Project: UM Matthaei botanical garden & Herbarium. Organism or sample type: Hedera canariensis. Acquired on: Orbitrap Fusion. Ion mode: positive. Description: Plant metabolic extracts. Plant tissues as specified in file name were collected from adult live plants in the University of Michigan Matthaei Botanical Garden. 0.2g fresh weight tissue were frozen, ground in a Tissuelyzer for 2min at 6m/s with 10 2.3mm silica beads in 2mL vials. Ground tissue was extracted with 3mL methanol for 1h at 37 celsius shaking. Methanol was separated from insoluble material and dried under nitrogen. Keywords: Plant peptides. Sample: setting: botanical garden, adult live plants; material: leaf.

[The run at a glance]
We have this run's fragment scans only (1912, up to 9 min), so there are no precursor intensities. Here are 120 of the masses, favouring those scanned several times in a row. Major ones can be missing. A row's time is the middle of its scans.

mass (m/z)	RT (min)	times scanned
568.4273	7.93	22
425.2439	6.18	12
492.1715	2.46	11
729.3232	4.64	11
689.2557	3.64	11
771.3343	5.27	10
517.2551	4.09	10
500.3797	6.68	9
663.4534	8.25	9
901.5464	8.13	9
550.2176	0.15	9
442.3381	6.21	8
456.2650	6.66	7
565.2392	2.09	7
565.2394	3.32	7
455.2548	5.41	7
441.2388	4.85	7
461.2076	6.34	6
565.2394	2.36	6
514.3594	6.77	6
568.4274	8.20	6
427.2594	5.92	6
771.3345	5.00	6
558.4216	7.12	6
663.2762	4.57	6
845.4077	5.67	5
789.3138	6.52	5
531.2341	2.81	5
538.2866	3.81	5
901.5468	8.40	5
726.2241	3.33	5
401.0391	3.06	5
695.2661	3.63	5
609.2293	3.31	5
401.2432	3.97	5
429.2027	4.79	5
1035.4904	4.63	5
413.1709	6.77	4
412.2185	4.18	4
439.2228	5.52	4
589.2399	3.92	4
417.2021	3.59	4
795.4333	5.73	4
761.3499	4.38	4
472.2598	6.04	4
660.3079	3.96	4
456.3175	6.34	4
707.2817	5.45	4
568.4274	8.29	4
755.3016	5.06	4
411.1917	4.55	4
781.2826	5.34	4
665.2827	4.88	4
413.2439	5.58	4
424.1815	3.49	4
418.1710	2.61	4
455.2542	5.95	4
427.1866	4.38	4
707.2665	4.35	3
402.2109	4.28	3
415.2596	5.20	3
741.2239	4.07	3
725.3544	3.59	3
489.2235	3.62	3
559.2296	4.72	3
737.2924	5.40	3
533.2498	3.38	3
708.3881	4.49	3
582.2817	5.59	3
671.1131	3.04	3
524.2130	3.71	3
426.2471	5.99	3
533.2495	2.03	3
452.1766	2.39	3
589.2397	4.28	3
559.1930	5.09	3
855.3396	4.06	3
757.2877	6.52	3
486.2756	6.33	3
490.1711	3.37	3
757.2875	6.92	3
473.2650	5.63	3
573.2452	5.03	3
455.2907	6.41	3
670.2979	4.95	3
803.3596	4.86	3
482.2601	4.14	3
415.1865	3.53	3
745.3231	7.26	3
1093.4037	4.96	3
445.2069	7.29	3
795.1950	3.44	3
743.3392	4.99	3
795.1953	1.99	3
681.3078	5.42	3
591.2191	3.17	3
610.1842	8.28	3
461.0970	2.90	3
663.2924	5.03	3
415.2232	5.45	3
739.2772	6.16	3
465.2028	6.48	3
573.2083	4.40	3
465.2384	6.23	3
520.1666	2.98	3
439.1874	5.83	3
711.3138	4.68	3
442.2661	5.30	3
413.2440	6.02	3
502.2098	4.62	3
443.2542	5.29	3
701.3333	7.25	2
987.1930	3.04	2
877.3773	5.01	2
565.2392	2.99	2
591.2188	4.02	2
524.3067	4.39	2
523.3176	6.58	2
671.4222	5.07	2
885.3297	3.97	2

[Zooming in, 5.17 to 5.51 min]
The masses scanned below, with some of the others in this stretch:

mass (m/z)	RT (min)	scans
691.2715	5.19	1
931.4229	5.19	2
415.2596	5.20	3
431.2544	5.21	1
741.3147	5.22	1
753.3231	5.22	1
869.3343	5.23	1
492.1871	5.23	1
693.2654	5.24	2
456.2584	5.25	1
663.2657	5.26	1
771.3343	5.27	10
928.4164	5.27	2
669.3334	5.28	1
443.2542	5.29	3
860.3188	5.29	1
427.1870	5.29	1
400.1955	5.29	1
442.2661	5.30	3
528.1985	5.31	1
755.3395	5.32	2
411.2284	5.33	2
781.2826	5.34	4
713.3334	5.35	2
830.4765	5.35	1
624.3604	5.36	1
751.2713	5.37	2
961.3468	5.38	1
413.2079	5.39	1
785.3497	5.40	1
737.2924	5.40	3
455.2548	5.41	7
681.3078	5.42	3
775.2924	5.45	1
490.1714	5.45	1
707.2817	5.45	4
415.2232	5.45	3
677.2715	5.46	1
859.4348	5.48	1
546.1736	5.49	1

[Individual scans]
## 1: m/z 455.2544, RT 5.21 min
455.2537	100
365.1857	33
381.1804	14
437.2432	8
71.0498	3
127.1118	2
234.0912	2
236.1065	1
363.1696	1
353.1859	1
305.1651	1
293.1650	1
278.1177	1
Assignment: Ion formula probably C26H35N2O5+. Estimated probability 0.83.
Peak assignments:
- 455.2537 = C26H35N2O5+ precursor
- 437.2432 = C26H33N2O4+ (H2O lost)
- 381.1804 = C22H25N2O4+ (C4H10O lost)
- 365.1857 = C22H25N2O3+ (C4H10O2 lost)
- 234.0912 = C16H12NO+
- 127.1118 = C8H15O+
- 71.0498 = C4H7O+

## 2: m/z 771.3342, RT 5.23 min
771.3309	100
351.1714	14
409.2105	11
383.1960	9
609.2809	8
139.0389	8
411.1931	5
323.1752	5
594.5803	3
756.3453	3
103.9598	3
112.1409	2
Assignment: Precursor loses C6H10O5 to 609.2809. By mass alone: 139.0389 C7H7O3+.

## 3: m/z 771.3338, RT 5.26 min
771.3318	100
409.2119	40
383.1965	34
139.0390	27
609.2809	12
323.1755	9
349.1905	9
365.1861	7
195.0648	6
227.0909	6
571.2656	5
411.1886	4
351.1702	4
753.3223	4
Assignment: Ion formula probably C39H51N2O14+. Estimated probability 0.59.
Peak assignments:
- 771.3318 = C39H51N2O14+ precursor
- 753.3223 = C39H49N2O13+ (H2O lost)
- 609.2809 = C33H41N2O9+ (C6H10O5 lost)
- 571.2656 = C30H39N2O9+
- 411.1886 = C20H29NO8+•
- 409.2119 = C24H29N2O4+
- 383.1965 = C22H27N2O4+
- 365.1861 = C22H25N2O3+
- 351.1702 = C21H23N2O3+
- 349.1905 = C22H25N2O2+
- 323.1755 = C20H23N2O2+
- 227.0909 = C11H15O5+
- 195.0648 = C10H11O4+
- 139.0390 = C7H7O3+

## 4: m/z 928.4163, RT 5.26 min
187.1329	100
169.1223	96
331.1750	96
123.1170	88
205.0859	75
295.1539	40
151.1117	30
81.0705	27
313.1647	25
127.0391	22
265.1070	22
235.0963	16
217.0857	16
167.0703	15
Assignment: By mass alone: 169.1223 C10H17O2+, 151.1117 C10H15O+, 127.0391 C6H7O3+, 123.1170 C9H15+.

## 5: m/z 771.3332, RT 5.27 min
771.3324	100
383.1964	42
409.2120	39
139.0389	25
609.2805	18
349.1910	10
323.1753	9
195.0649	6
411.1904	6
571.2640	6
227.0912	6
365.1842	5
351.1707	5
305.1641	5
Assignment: Ion formula probably C39H51N2O14+. Estimated probability 0.59.
Peak assignments:
- 771.3324 = C39H51N2O14+ precursor
- 609.2805 = C33H41N2O9+ (C6H10O5 lost)
- 571.2640 = C30H39N2O9+
- 409.2120 = C24H29N2O4+
- 383.1964 = C22H27N2O4+
- 365.1842 = C19H27NO6+•
- 351.1707 = C21H23N2O3+
- 349.1910 = C22H25N2O2+
- 323.1753 = C20H23N2O2+
- 305.1641 = C20H21N2O+
- 227.0912 = C11H15O5+
- 195.0649 = C10H11O4+
- 139.0389 = C7H7O3+

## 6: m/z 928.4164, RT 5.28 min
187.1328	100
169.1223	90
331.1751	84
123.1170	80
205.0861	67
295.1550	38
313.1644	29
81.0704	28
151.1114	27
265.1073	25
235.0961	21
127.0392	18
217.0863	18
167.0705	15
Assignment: By mass alone: 169.1223 C10H17O2+, 167.0705 C9H11O3+, 127.0392 C6H7O3+, 123.1170 C9H15+.

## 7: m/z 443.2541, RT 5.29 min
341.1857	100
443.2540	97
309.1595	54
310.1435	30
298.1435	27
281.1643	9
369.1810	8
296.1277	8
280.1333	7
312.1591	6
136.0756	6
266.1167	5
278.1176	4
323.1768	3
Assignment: Ion C25H35N2O5+, likely [M+H]+ of C25H34N2O5; structure open. Estimated probability 0.93.
Peak assignments:
- 443.2540 = C25H35N2O5+ precursor
- 369.1810 = C21H25N2O4+ (C4H10O lost)
- 341.1857 = C20H25N2O3+ (C5H10O2 lost)
- 312.1591 = C19H22NO3+ (C6H13NO2 lost)
- 310.1435 = C19H20NO3+ (C6H15NO2 lost)
- 309.1595 = C19H21N2O2+ (C6H14O3 lost)
- 298.1435 = C18H20NO3+ (C7H15NO2 lost)
- 296.1277 = C18H18NO3+ (C7H17NO2 lost)
- 281.1643 = C18H21N2O+ (C7H14O4 lost)
- 280.1333 = C18H18NO2+ (C7H17NO3 lost)
- 136.0756 = C8H10NO+

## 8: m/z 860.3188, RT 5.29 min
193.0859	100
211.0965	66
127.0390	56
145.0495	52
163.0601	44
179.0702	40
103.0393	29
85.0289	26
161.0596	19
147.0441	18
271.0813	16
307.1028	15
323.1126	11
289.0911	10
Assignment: Ion C38H54NO21+, likely [M+NH4]+ of C38H50O21; structure open. Estimated probability 0.99.
Peak assignments:
- 323.1126 = C16H19O7+
- 307.1028 = C12H19O9+
- 289.0911 = C12H17O8+
- 271.0813 = C12H15O7+
- 211.0965 = C11H15O4+
- 193.0859 = C11H13O3+
- 179.0702 = C10H11O3+
- 163.0601 = C6H11O5+
- 161.0596 = C10H9O2+
- 147.0441 = C9H7O2+
- 145.0495 = C6H9O4+
- 127.0390 = C6H7O3+
- 103.0393 = C4H7O3+
- 85.0289 = C4H5O2+

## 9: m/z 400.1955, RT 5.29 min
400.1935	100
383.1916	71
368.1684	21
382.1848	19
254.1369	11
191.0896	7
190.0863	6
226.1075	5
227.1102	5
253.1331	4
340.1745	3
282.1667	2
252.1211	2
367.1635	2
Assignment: Tentative formulas, best first: C17H31NNaO8+ 0.15. Precursor loses H2O to 382.1848, CH4O to 368.1684, C6H10O4 to 254.1369.

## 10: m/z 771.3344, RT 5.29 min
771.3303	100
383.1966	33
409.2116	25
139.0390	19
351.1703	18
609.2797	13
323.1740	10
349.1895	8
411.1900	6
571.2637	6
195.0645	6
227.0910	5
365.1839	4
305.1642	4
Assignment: Ion formula probably C39H51N2O14+. Estimated probability 0.59.
Peak assignments:
- 771.3303 = C39H51N2O14+ precursor
- 609.2797 = C33H41N2O9+ (C6H10O5 lost)
- 571.2637 = C27H41NO12+•
- 411.1900 = C20H29NO8+•
- 409.2116 = C24H29N2O4+
- 383.1966 = C22H27N2O4+
- 365.1839 = C19H27NO6+•
- 351.1703 = C21H23N2O3+
- 349.1895 = C19H27NO5+•
- 305.1642 = C20H21N2O+
- 227.0910 = C11H15O5+
- 195.0645 = C10H11O4+
- 139.0390 = C7H7O3+

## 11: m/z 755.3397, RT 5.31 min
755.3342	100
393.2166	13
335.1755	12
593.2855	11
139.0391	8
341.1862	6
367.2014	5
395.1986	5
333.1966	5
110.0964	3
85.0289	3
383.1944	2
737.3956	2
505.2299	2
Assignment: Precursor loses C6H10O5 to 593.2855. By mass alone: 139.0391 C7H7O3+, 110.0964 C7H12N+, 85.0289 C4H5O2+.

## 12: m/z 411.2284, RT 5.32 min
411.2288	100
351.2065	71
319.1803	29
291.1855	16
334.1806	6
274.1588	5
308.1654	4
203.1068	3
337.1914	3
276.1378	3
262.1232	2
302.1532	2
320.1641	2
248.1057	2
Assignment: Ion C24H31N2O4+, likely [M+H]+ of C24H30N2O4; structure open. Estimated probability 0.95.
Peak assignments:
- 411.2288 = C24H31N2O4+ precursor
- 351.2065 = C22H27N2O2+ (C2H4O2 lost)
- 337.1914 = C21H25N2O2+ (C3H6O2 lost)
- 334.1806 = C22H24NO2+ (C2H7NO2 lost)
- 319.1803 = C21H23N2O+ (C3H8O3 lost)
- 308.1654 = C20H22NO2+ (C4H9NO2 lost)
- 291.1855 = C20H23N2+ (C4H8O4 lost)
- 274.1588 = C20H20N+ (C4H11NO4 lost)
- 203.1068 = C13H15O2+

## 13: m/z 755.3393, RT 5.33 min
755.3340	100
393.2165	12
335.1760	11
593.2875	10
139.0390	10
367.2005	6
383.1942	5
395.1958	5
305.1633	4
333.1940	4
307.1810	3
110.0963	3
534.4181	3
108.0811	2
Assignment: Precursor loses C6H10O5 to 593.2875. By mass alone: 139.0390 C7H7O3+, 110.0963 C7H12N+, 108.0811 C7H10N+.

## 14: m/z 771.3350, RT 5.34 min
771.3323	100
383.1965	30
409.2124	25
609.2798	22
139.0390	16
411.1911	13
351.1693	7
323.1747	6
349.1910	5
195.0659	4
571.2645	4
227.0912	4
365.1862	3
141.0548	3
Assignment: Ion formula probably C39H51N2O14+. Estimated probability 0.59.
Peak assignments:
- 771.3323 = C39H51N2O14+ precursor
- 609.2798 = C33H41N2O9+ (C6H10O5 lost)
- 571.2645 = C30H39N2O9+
- 411.1911 = C23H27N2O5+
- 409.2124 = C24H29N2O4+
- 383.1965 = C22H27N2O4+
- 365.1862 = C22H25N2O3+
- 349.1910 = C22H25N2O2+
- 323.1747 = C20H23N2O2+
- 227.0912 = C11H15O5+
- 195.0659 = C10H11O4+
- 141.0548 = C7H9O3+
- 139.0390 = C7H7O3+

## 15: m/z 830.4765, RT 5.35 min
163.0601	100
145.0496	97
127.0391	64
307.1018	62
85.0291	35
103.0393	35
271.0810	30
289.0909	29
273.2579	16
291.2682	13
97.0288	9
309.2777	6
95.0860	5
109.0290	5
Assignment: By mass alone: 163.0601 C6H11O5+, 145.0496 C6H9O4+, 127.0391 C6H7O3+, 109.0290 C6H5O2+, 103.0393 C4H7O3+, 97.0288 C5H5O2+, 95.0860 C7H11+.

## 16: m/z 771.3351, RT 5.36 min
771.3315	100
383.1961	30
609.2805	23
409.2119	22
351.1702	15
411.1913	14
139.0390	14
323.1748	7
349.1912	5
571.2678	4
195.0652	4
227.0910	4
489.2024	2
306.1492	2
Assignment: Ion formula probably C39H51N2O14+. Estimated probability 0.59.
Peak assignments:
- 771.3315 = C39H51N2O14+ precursor
- 609.2805 = C33H41N2O9+ (C6H10O5 lost)
- 489.2024 = C28H29N2O6+
- 411.1913 = C23H27N2O5+
- 409.2119 = C24H29N2O4+
- 383.1961 = C22H27N2O4+
- 351.1702 = C21H23N2O3+
- 349.1912 = C22H25N2O2+
- 323.1748 = C20H23N2O2+
- 306.1492 = C20H20NO2+
- 227.0910 = C11H15O5+
- 195.0652 = C10H11O4+
- 139.0390 = C7H7O3+

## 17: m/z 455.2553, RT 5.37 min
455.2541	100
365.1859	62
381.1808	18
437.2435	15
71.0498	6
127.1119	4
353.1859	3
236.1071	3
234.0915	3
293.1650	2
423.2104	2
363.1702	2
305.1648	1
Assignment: Ion formula probably C26H35N2O5+. Estimated probability 0.83.
Peak assignments:
- 455.2541 = C26H35N2O5+ precursor
- 437.2435 = C26H33N2O4+ (H2O lost)
- 381.1808 = C22H25N2O4+ (C4H10O lost)
- 365.1859 = C22H25N2O3+ (C4H10O2 lost)
- 353.1859 = C21H25N2O3+ (C5H10O2 lost)
- 236.1071 = C16H14NO+
- 234.0915 = C16H12NO+
- 127.1119 = C8H15O+
- 71.0498 = C4H7O+

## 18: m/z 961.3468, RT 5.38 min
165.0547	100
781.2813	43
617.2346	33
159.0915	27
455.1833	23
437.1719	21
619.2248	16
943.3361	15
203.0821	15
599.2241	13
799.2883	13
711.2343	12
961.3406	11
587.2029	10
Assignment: Precursor loses H2O to 943.3361. By mass alone: 159.0915 C10H11N2+.

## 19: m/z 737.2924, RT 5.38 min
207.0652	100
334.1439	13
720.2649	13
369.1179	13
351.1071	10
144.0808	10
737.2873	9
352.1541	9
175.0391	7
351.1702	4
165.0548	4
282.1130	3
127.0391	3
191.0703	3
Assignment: Tentative formulas, best first: C38H45N2O13+ 0.54. The first would be C38H41NO13 as [M+NH4]+. If C38H45N2O13+: assigned product ions: 720.2649 C38H42NO13+, 369.1179 C17H21O9+, 352.1541 C21H22NO4+, 351.1071 C17H19O8+, 334.1439 C21H20NO3+, 207.0652 C11H11O4+, 175.0391 C10H7O3+, 144.0808 C10H10N+. Precursor loses NH3 to 720.2649.

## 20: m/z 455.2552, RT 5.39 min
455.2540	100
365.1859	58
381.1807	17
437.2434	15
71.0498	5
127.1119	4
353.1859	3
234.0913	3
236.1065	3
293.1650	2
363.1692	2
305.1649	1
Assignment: Ion formula probably C26H35N2O5+. Estimated probability 0.83.
Peak assignments:
- 455.2540 = C26H35N2O5+ precursor
- 437.2434 = C26H33N2O4+ (H2O lost)
- 381.1807 = C22H25N2O4+ (C4H10O lost)
- 365.1859 = C22H25N2O3+ (C4H10O2 lost)
- 353.1859 = C21H25N2O3+ (C5H10O2 lost)
- 236.1065 = C16H14NO+
- 234.0913 = C16H12NO+
- 127.1119 = C8H15O+
- 71.0498 = C4H7O+

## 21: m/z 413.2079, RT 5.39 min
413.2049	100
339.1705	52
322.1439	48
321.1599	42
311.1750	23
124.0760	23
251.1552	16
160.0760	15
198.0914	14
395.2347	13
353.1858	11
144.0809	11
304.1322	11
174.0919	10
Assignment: Tentative formulas, best first: C23H29N2O5+ 0.21. Precursor loses C2H4O2 to 353.1858, C3H9NO2 to 322.1439, C6H10O5 to 251.1552. By mass alone: 144.0809 C10H10N+, 124.0760 C7H10NO+.

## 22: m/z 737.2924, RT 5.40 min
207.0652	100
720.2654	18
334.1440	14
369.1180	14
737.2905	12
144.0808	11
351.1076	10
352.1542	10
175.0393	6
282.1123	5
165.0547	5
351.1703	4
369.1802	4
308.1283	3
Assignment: Tentative formulas, best first: C39H49N2O8S2+ 0.58; C38H45N2O13+ 0.34. If C39H49N2O8S2+: peaks explained: 720.2654 C39H46NO8S2+, 352.1542 C21H22NO4+, 351.1703 C21H23N2O3+, 351.1076 C17H19O8+, 334.1440 C21H20NO3+, 282.1123 C17H16NO3+, 207.0652 C11H11O4+, 175.0393 C10H7O3+, 165.0547 C9H9O3+, 144.0808 C10H10N+. Precursor loses NH3 to 720.2654.

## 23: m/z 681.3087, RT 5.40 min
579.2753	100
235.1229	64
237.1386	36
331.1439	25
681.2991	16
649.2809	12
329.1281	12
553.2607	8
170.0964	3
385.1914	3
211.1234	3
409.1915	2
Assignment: Ion formula probably C32H50NaO14+. This scan alone may not settle the call.

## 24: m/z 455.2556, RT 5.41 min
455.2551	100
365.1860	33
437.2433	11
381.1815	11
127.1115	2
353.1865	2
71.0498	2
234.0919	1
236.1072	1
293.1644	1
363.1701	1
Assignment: Ion formula probably C26H35N2O5+. Estimated probability 0.83.
Peak assignments:
- 455.2551 = C26H35N2O5+ precursor
- 437.2433 = C26H33N2O4+ (H2O lost)
- 381.1815 = C22H25N2O4+ (C4H10O lost)
- 365.1860 = C22H25N2O3+ (C4H10O2 lost)
- 353.1865 = C21H25N2O3+ (C5H10O2 lost)
- 236.1072 = C16H14NO+
- 234.0919 = C16H12NO+
- 127.1115 = C8H15O+
- 71.0498 = C4H7O+

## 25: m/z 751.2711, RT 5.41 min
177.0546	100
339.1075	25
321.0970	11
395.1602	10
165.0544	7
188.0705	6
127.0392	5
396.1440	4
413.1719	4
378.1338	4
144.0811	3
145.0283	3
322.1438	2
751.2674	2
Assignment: Tentative formulas, best first: C38H43N2O14+ 0.25. By mass alone: 127.0392 C6H7O3+.

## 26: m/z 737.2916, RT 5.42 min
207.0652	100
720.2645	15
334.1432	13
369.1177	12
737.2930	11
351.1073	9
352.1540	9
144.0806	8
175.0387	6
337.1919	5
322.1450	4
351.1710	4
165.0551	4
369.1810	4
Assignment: Precursor loses NH3 to 720.2645. By mass alone: 144.0806 C10H10N+.

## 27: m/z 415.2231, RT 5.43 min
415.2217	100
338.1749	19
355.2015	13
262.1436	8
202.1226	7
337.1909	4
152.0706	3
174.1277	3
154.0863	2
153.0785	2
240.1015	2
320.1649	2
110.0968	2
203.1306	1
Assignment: Ion formula probably C23H31N2O5+. Estimated probability 0.87.
Peak assignments:
- 415.2217 = C23H31N2O5+ precursor
- 355.2015 = C21H27N2O3+ (C2H4O2 lost)
- 338.1749 = C21H24NO3+ (C2H7NO2 lost)
- 337.1909 = C21H25N2O2+ (C2H6O3 lost)
- 320.1649 = C21H22NO2+
- 262.1436 = C15H20NO3+ (C8H11NO2 lost)
- 240.1015 = C15H14NO2+ (C8H17NO3 lost)
- 202.1226 = C13H16NO+
- 174.1277 = C12H16N+
- 154.0863 = C8H12NO2+
- 153.0785 = C8H11NO2+•
- 152.0706 = C8H10NO2+
- 110.0968 = C7H12N+

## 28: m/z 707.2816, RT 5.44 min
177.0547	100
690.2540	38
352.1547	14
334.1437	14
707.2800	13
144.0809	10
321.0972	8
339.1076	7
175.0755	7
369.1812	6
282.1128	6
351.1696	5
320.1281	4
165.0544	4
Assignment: Ion C37H43N2O12+, likely [M+H]+ of C37H42N2O12; structure open. Estimated probability 0.92. Class: Prenol lipids.
Candidates for C37H42N2O12 [M+H]+, with the chance of each:
- C=CC1C(OC2OC(COC(=O)C=Cc3ccc(O)c(OC)c3)C(O)C(O)C2O)OC=C(C(=O)OC)C1CC1NCCc2c1[nH]c1ccccc21 (in silico) (0.09)
- C=CC1C(OC2OC(CO)C(O)C(O)C2OC(=O)C=Cc2ccc(O)c(OC)c2)OC=C(C(=O)OC)C1CC1NCCc2c1[nH]c1ccccc21 (in silico) (0.05)
- something else (0.86)
Peak assignments:
- 707.2800 = C37H43N2O12+ precursor
- 690.2540 = C37H40NO12+ (NH3 lost)
- 369.1812 = C21H25N2O4+
- 352.1547 = C21H22NO4+
- 339.1076 = C16H19O8+
- 334.1437 = C21H20NO3+
- 321.0972 = C16H17O7+
- 320.1281 = C20H18NO3+
- 282.1128 = C17H16NO3+
- 177.0547 = C10H9O3+
- 175.0755 = C11H11O2+
- 144.0809 = C10H10N+

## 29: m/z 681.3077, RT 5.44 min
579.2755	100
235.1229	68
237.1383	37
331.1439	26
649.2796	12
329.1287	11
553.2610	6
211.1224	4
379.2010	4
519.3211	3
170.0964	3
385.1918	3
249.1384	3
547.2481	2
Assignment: Ion formula probably C32H50NaO14+. This scan alone may not settle the call.

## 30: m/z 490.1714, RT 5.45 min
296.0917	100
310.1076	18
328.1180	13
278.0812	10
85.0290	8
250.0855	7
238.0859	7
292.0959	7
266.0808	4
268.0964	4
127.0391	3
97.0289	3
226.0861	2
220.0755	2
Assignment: Ion formula probably C24H28NO10+. Estimated probability 0.80.
Peak assignments:
- 328.1180 = C18H18NO5+ (C6H10O5 lost)
- 310.1076 = C18H16NO4+ (C6H12O6 lost)
- 296.0917 = C17H14NO4+ (C7H14O6 lost)
- 278.0812 = C17H12NO3+
- 266.0808 = C16H12NO3+
- 250.0855 = C16H12NO2+
- 238.0859 = C15H12NO2+
- 85.0290 = C4H5O2+

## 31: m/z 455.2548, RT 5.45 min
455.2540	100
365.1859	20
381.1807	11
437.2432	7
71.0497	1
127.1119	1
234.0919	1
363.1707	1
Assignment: Ion formula probably C26H35N2O5+. Estimated probability 0.83.
Peak assignments:
- 455.2540 = C26H35N2O5+ precursor
- 437.2432 = C26H33N2O4+ (H2O lost)
- 381.1807 = C22H25N2O4+ (C4H10O lost)
- 365.1859 = C22H25N2O3+ (C4H10O2 lost)
- 234.0919 = C16H12NO+
- 127.1119 = C8H15O+
- 71.0497 = C4H7O+

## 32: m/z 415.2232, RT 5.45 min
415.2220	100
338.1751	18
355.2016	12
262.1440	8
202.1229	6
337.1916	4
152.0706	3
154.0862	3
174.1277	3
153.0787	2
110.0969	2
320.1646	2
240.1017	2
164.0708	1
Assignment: Ion formula probably C23H31N2O5+. Estimated probability 0.87.
Peak assignments:
- 415.2220 = C23H31N2O5+ precursor
- 355.2016 = C21H27N2O3+ (C2H4O2 lost)
- 338.1751 = C21H24NO3+ (C2H7NO2 lost)
- 337.1916 = C21H25N2O2+ (C2H6O3 lost)
- 320.1646 = C21H22NO2+
- 262.1440 = C15H20NO3+ (C8H11NO2 lost)
- 240.1017 = C15H14NO2+ (C8H17NO3 lost)
- 202.1229 = C13H16NO+
- 174.1277 = C12H16N+
- 164.0708 = C9H10NO2+
- 154.0862 = C8H12NO2+
- 153.0787 = C8H11NO2+•
- 152.0706 = C8H10NO2+
- 110.0969 = C7H12N+

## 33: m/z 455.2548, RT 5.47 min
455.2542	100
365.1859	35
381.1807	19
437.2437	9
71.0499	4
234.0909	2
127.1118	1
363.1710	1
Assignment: Ion formula probably C26H35N2O5+. Estimated probability 0.83.
Peak assignments:
- 455.2542 = C26H35N2O5+ precursor
- 437.2437 = C26H33N2O4+ (H2O lost)
- 381.1807 = C22H25N2O4+ (C4H10O lost)
- 365.1859 = C22H25N2O3+ (C4H10O2 lost)
- 234.0909 = C16H12NO+
- 127.1118 = C8H15O+
- 71.0499 = C4H7O+

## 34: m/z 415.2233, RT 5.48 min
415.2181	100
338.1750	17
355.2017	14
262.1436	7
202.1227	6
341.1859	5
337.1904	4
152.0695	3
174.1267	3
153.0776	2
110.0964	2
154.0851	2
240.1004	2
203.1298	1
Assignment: Precursor loses C2H4O2 to 355.2017. By mass alone: 153.0776 C6H9N4O+, 110.0964 C7H12N+.

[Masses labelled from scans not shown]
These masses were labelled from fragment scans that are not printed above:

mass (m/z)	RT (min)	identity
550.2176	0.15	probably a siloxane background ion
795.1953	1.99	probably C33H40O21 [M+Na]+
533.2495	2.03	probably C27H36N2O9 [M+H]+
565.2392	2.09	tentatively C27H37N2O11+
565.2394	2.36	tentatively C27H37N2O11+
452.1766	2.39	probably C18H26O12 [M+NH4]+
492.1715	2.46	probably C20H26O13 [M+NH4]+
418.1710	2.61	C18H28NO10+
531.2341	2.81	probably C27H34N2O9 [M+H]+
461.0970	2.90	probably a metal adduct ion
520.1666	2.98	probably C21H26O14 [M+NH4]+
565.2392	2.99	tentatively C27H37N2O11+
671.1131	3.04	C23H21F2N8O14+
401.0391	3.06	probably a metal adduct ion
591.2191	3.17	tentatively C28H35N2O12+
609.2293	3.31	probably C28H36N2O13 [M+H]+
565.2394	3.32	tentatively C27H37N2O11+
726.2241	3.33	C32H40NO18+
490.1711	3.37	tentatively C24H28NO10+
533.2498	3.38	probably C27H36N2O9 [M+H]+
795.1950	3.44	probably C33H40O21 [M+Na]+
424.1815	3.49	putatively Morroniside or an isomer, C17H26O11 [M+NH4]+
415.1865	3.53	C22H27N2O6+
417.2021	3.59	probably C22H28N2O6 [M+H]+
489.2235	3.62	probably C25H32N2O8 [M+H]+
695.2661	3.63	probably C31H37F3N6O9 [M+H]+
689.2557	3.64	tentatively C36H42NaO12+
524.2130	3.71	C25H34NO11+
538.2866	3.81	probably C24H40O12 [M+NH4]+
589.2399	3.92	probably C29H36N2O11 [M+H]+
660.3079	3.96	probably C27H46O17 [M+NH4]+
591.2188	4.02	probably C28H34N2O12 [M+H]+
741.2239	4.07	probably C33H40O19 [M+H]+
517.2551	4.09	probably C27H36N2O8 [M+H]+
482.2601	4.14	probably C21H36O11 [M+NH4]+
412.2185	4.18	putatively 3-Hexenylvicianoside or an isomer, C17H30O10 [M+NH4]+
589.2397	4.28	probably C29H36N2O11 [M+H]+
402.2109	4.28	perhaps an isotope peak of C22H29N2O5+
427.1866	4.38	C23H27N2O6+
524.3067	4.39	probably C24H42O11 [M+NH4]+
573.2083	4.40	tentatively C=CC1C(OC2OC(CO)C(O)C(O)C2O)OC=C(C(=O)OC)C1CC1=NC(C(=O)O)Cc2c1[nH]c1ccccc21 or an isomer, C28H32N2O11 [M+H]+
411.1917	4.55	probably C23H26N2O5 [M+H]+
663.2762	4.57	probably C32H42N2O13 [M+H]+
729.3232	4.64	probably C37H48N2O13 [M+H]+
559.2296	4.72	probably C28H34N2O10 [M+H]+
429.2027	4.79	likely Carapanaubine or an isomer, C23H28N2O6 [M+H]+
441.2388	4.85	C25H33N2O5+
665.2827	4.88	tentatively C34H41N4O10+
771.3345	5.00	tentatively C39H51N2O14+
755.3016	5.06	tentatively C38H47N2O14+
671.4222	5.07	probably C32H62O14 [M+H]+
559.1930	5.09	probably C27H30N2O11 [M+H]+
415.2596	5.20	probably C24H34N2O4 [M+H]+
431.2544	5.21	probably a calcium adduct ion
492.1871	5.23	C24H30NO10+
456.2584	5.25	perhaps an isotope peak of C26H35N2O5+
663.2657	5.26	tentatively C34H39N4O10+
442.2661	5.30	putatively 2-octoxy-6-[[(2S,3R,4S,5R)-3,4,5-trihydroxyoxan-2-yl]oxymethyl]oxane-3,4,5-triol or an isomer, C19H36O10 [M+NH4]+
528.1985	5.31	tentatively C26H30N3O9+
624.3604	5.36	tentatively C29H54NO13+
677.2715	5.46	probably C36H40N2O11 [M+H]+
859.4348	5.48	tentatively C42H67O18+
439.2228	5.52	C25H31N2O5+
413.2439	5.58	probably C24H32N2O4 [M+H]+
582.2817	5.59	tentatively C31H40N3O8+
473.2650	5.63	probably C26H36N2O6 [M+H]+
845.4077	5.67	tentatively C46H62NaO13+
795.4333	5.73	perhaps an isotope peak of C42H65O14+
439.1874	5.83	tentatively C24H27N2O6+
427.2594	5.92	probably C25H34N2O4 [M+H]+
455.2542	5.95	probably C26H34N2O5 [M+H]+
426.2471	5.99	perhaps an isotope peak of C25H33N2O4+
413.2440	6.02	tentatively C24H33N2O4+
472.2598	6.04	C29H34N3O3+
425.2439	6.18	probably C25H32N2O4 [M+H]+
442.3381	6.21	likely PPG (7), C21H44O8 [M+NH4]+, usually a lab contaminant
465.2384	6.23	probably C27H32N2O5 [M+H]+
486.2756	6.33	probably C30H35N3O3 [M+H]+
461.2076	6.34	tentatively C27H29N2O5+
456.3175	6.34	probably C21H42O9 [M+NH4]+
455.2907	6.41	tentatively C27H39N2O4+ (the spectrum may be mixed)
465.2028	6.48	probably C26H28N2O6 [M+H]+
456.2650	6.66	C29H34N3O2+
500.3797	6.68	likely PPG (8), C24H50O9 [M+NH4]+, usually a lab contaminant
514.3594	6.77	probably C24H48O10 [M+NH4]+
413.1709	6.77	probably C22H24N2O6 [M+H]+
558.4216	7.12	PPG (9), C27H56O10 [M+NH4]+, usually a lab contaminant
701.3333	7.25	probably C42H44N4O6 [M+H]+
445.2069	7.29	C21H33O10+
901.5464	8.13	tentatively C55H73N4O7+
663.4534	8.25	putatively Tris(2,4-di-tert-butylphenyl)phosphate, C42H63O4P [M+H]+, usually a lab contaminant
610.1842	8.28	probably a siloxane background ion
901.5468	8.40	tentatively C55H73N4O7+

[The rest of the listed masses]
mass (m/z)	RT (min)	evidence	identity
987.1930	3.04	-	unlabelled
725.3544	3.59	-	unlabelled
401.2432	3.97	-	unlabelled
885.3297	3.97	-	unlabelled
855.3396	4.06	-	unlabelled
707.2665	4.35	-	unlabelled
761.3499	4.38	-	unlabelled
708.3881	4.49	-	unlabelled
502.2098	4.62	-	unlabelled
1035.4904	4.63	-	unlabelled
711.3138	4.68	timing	probably [M+H-H2O]+ of the molecule that gives 729.3232 (C37H48N2O13)
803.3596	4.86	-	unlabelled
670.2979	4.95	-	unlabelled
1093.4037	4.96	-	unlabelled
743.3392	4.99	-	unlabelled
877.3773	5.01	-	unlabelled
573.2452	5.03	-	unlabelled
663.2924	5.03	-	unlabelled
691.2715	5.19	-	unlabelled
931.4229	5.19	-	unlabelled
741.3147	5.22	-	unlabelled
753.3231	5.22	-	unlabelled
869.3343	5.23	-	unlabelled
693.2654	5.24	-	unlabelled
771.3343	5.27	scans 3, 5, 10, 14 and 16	tentatively C39H51N2O14+
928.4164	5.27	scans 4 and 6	unlabelled
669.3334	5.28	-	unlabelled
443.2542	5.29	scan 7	probably C25H34N2O5 [M+H]+
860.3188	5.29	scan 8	probably C38H50O21 [M+NH4]+
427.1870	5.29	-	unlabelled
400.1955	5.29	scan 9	unlabelled
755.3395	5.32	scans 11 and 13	unlabelled
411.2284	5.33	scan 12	probably C24H30N2O4 [M+H]+
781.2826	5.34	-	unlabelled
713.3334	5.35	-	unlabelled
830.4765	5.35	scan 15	unlabelled
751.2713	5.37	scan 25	unlabelled
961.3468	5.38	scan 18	unlabelled
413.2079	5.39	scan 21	unlabelled
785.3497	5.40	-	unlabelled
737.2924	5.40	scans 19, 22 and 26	unlabelled
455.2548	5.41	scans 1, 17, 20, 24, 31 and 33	tentatively C26H35N2O5+
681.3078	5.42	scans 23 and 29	tentatively C32H50NaO14+
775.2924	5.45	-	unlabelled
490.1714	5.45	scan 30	tentatively C24H28NO10+
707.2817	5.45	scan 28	probably C37H42N2O12 [M+H]+
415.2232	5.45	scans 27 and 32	tentatively C23H31N2O5+
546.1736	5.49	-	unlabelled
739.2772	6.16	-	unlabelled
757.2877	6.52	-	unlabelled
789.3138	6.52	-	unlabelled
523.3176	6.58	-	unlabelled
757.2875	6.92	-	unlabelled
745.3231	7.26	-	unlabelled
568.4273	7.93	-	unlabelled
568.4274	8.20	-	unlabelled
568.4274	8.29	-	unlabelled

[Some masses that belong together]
- At 4.64 min, 2 masses probably come from one molecule, C37H48N2O13: 729.3232 [M+H]+ and 711.3138 [M+H-H2O]+.